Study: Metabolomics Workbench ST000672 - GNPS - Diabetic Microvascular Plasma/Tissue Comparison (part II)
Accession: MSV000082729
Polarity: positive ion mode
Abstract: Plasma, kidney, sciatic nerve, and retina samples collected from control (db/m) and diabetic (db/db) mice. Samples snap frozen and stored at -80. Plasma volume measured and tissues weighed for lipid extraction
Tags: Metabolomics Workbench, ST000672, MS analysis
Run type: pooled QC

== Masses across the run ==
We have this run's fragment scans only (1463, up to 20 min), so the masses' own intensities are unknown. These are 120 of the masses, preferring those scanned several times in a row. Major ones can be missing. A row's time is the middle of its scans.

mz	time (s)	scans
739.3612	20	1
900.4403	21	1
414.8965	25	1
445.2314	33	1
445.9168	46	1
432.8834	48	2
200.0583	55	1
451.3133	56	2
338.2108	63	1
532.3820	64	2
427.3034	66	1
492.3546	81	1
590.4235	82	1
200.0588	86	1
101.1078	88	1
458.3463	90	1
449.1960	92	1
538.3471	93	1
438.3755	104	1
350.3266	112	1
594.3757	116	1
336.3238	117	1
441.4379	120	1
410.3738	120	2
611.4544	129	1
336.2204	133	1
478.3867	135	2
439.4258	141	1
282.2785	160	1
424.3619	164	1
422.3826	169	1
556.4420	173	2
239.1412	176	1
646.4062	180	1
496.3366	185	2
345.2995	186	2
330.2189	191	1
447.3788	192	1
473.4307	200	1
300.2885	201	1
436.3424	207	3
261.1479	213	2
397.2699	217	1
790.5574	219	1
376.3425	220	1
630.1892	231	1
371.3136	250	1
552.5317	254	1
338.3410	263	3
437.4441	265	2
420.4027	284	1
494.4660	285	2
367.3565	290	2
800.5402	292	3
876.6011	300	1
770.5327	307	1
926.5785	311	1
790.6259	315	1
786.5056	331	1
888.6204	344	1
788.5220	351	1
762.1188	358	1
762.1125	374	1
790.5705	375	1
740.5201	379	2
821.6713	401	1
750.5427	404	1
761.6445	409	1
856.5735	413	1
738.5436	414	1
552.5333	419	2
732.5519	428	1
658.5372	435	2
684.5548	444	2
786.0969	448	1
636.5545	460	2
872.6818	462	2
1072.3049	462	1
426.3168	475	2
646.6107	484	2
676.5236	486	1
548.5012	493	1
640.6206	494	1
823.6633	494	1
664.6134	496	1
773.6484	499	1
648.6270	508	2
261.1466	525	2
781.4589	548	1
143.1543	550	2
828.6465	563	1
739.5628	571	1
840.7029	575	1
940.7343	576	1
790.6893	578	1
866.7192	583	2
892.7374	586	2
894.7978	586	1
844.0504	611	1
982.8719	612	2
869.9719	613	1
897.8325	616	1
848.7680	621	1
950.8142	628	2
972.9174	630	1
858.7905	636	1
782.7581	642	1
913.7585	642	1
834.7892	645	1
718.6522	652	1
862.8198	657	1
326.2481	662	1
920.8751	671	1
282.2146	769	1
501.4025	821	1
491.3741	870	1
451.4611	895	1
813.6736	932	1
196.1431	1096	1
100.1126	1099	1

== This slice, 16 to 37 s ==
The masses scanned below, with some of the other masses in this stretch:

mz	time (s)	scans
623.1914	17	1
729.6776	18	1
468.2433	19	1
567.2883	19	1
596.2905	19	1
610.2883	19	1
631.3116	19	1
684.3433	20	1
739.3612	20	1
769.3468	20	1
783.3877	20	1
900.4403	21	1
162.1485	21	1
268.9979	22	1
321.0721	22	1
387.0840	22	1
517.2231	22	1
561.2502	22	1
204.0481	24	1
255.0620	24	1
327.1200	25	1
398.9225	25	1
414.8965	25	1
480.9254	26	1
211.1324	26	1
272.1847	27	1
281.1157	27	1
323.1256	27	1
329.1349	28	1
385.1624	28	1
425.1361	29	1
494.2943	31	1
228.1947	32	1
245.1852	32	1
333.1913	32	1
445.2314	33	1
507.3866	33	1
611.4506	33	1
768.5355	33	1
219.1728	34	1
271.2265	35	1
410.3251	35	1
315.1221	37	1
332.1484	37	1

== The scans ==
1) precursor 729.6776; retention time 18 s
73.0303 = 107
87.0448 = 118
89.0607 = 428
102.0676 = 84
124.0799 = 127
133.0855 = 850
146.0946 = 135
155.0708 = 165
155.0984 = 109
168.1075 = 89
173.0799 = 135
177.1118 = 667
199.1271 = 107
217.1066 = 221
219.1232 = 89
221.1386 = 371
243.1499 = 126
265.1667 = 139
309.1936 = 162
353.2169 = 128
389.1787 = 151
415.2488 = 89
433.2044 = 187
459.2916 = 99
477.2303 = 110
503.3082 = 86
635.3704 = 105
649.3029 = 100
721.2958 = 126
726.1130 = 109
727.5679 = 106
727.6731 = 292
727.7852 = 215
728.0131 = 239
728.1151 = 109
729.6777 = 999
Low-mass fragments fit 155.0708 C8H11O3+, 89.0607 C4H9O2+, 87.0448 C4H7O2+.

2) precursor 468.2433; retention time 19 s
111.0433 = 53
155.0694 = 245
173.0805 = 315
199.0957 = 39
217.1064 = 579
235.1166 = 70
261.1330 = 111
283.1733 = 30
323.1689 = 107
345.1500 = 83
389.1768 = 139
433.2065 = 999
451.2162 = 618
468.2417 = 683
C20H38NO11+; most likely C20H34O11 as [M+NH4]+. No structure assigned. Estimated probability 0.92. Likely class: Carboxylic acids and derivatives.
Ranked candidates for C20H34O11 [M+NH4]+:
O=C(O)CCCCC(=O)OCCOCCOC(=O)CCCCC(=O)OCCOCCO (in silico) (0.11)
other (0.89)

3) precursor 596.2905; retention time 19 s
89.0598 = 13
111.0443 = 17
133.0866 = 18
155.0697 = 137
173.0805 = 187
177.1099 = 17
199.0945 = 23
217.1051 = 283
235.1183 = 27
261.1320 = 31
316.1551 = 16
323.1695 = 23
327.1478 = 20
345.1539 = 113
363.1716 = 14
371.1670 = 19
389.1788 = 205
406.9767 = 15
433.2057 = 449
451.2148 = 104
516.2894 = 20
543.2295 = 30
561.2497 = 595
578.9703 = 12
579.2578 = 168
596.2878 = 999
Tentative composition C26H46NO14+. Estimated probability 0.54.
Ranked candidates for C26H42O14 [M+NH4]+:
O=C(O)CCCCC(=O)OCCOCCOC(=O)CCCCC(=O)OCCOCCOC(=O)CCCCC(=O)O (in silico) (0.22)
other (0.78)

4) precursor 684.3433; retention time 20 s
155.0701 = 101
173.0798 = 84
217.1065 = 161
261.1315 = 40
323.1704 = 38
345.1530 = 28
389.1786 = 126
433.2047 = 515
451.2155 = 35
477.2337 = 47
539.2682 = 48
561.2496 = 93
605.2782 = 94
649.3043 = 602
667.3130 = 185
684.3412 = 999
C30H54NO16+; most likely C30H50O16 as [M+NH4]+. No structure assigned. Estimated probability 0.96. Likely class: Carboxylic acids and derivatives.
Ranked candidates for C30H50O16 [M+NH4]+:
O=C(O)CCCCC(=O)OCCOCCOC(=O)CCCCC(=O)OCCOCCOC(=O)CCCCC(=O)OCCOCCO (in silico) (0.20)
other (0.80)

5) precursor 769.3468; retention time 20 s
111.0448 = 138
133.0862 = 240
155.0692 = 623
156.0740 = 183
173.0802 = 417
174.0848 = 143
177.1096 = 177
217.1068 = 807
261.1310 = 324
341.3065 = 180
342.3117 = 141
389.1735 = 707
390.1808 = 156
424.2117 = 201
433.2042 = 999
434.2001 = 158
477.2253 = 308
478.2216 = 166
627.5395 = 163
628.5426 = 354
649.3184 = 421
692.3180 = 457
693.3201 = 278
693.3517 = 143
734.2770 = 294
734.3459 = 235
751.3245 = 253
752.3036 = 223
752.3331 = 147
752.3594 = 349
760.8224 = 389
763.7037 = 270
Low-mass fragments fit 133.0862 C6H13O3+, 111.0448 C6H7O2+.

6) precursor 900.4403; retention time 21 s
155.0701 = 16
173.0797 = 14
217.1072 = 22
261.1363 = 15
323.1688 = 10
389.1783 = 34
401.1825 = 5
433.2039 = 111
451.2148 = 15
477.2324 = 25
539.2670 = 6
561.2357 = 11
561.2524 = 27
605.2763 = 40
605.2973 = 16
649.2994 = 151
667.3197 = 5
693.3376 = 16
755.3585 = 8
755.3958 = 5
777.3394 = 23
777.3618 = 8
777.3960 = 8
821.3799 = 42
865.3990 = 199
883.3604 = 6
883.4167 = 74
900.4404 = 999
Precursor loses NH3 to 883.4167. Tentative composition C40H70NO21+.

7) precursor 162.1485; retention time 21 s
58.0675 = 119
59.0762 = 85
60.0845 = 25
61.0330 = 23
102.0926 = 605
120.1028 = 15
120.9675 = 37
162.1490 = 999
Tentative composition C8H20NO2+. This spectrum alone may not be enough to confirm it.

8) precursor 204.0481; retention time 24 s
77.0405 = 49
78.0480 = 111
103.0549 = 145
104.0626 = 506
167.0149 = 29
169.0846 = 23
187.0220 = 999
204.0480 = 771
Neutral formula C8H10FNO2S ([M+H]+); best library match 4-(2-Aminoethyl)benzenesulfonyl fluoride, SMILES NCCc1ccc(S(=O)(=O)F)cc1. Compound class: Benzene and substituted derivatives.

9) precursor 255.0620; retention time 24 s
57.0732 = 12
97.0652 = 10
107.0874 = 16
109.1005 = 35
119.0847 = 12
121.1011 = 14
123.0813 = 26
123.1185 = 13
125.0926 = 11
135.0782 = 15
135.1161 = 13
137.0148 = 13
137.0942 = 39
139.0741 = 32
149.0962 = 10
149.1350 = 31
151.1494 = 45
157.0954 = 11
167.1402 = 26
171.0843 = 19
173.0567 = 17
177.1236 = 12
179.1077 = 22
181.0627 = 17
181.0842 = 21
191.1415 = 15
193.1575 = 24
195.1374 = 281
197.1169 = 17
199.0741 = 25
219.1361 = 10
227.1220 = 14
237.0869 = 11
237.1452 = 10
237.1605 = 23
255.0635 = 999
Not annotated.

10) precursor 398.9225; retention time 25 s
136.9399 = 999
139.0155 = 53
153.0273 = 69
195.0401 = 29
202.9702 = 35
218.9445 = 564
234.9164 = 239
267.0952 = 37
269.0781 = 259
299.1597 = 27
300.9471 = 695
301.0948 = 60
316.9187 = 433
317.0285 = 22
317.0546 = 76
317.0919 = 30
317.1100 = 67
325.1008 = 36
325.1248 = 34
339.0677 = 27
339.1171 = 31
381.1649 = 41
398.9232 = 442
Reads as inorganic or metal-containing ion. Estimated probability 0.80.

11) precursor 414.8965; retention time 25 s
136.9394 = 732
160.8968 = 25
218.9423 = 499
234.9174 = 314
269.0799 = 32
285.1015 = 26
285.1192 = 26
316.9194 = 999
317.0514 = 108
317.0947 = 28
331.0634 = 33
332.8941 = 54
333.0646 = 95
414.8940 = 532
Reads as inorganic or metal-containing ion. Estimated probability 0.80.

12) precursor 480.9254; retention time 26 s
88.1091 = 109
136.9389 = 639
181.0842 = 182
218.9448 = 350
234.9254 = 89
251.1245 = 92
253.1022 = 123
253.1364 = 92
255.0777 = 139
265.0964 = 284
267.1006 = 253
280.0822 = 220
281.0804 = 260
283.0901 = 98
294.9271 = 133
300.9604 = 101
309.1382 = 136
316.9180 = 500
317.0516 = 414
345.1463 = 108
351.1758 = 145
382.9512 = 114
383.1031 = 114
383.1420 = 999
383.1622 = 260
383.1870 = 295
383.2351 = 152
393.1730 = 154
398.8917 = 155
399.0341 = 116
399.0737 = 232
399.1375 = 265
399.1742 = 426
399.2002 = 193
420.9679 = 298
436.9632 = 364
Reads as inorganic or metal-containing ion. A better scan would help confirm this. Estimated probability 0.72.

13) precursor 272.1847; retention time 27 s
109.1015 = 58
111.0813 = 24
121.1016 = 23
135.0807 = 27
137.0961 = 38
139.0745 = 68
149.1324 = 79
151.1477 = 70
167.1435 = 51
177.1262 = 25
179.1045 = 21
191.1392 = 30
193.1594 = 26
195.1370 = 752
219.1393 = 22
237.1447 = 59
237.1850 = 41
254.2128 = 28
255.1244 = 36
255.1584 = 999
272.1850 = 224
Ion formula C14H26NO4+; adduct and structure open. Estimated probability 1.00.

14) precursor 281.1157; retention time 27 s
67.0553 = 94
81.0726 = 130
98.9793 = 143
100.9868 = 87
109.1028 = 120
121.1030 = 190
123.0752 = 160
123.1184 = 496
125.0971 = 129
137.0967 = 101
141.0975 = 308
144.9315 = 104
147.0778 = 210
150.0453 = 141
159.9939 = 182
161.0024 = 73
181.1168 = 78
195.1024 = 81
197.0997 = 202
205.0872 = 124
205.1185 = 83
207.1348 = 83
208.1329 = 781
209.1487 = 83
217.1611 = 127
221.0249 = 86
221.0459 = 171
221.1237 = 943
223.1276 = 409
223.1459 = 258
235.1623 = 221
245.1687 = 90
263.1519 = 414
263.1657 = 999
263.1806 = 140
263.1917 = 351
Low-mass fragments fit 137.0967 C9H13O+, 125.0971 C8H13O+.

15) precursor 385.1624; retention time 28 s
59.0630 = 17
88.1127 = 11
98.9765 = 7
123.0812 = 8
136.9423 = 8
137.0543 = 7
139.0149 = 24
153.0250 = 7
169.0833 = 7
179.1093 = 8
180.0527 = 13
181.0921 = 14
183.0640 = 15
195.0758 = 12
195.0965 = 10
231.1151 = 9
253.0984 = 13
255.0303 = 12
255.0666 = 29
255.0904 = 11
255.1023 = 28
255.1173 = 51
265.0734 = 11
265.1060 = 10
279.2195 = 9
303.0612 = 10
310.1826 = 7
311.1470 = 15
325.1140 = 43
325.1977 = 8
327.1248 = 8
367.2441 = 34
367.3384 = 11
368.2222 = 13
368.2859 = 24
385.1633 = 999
Low-mass fragments fit 123.0812 C8H11O+, 88.1127 C5H14N+.

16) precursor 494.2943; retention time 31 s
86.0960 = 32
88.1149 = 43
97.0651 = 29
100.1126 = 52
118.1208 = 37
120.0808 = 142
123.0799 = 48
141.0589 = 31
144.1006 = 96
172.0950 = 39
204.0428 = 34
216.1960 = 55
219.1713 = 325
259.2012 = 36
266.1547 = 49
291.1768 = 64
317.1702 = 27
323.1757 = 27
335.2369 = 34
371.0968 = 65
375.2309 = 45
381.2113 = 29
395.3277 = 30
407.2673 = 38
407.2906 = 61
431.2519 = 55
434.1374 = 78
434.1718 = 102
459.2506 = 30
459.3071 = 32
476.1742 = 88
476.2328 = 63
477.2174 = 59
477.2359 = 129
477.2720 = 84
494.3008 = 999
Low-mass fragments fit 120.0808 C8H10N+, 100.1126 C6H14N+, 97.0651 C6H9O+, 86.0960 C5H12N+.

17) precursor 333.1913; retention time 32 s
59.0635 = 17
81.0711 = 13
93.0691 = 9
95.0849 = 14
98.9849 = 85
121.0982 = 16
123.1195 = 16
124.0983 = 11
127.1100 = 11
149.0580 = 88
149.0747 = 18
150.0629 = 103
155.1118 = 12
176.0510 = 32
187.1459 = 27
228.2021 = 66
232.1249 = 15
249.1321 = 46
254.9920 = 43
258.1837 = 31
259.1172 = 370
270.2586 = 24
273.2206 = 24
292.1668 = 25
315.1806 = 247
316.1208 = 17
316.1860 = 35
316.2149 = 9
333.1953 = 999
Precursor loses H2O to 315.1806. Formula candidates: C16H29O7+ 0.70. Top candidate: [M+H]+ of C16H28O7.

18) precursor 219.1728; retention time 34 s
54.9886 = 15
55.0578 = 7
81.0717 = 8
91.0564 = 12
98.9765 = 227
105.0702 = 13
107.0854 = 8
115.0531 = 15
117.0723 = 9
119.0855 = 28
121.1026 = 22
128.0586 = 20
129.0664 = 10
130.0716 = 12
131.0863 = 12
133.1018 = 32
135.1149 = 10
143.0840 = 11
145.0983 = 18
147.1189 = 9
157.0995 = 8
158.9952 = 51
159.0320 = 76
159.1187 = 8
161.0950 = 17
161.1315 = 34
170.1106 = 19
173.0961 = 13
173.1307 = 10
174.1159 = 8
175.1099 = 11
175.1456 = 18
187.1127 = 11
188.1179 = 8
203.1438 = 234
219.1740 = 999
Ion formula C15H23O+; adduct and structure open.

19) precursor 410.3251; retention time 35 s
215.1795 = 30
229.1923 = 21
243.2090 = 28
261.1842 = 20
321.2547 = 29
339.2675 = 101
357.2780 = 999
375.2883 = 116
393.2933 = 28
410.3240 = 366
[M+NH4]+ of C24H40O4: ChenoDeoxyCholic acid, CC(CCC(=O)O)C1CCC2C3C(O)CC4CC(O)CCC4(C)C3CCC12C, or an isomer much like it. Estimated probability 0.96. Likely class: Steroids and steroid derivatives.

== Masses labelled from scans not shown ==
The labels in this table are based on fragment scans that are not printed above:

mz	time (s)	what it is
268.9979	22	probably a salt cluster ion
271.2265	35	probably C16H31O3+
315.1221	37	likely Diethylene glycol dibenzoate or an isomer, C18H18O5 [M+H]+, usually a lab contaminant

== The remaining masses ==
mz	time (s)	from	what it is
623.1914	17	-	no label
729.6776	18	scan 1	no label
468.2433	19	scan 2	probably C20H34O11 [M+NH4]+
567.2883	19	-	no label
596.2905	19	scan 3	tentatively C26H46NO14+
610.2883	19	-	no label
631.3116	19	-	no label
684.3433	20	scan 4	probably C30H50O16 [M+NH4]+
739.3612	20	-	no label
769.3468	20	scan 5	no label
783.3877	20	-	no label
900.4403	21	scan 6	tentatively C40H70NO21+
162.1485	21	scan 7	tentatively C8H20NO2+
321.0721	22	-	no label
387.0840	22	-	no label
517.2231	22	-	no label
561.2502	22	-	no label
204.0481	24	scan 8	putatively 4-(2-Aminoethyl)benzenesulfonyl fluoride, C8H10FNO2S [M+H]+, usually a lab contaminant
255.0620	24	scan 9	no label
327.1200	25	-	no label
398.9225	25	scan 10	probably an inorganic or metal-containing ion
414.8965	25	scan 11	probably an inorganic or metal-containing ion
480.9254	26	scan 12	probably an inorganic or metal-containing ion
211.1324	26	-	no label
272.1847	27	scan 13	C14H26NO4+
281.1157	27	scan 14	no label
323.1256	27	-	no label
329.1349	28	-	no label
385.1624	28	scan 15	no label
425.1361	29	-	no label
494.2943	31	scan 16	no label
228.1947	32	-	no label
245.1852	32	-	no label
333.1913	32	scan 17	no label
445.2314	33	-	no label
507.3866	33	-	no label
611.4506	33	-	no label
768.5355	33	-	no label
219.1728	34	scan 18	probably C15H23O+
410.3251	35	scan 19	ChenoDeoxyCholic acid or an isomer, C24H40O4 [M+NH4]+
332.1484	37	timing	probably [M+NH4]+ of the molecule that gives 315.1221 (likely Diethylene glycol dibenzoate or an isomer), usually a lab contaminant

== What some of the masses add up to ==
- At 37 s, 2 masses probably come from one molecule, likely Diethylene glycol dibenzoate or an isomer (C18H18O5), usually a lab contaminant: 315.1221 [M+H]+ and 332.1484 [M+NH4]+.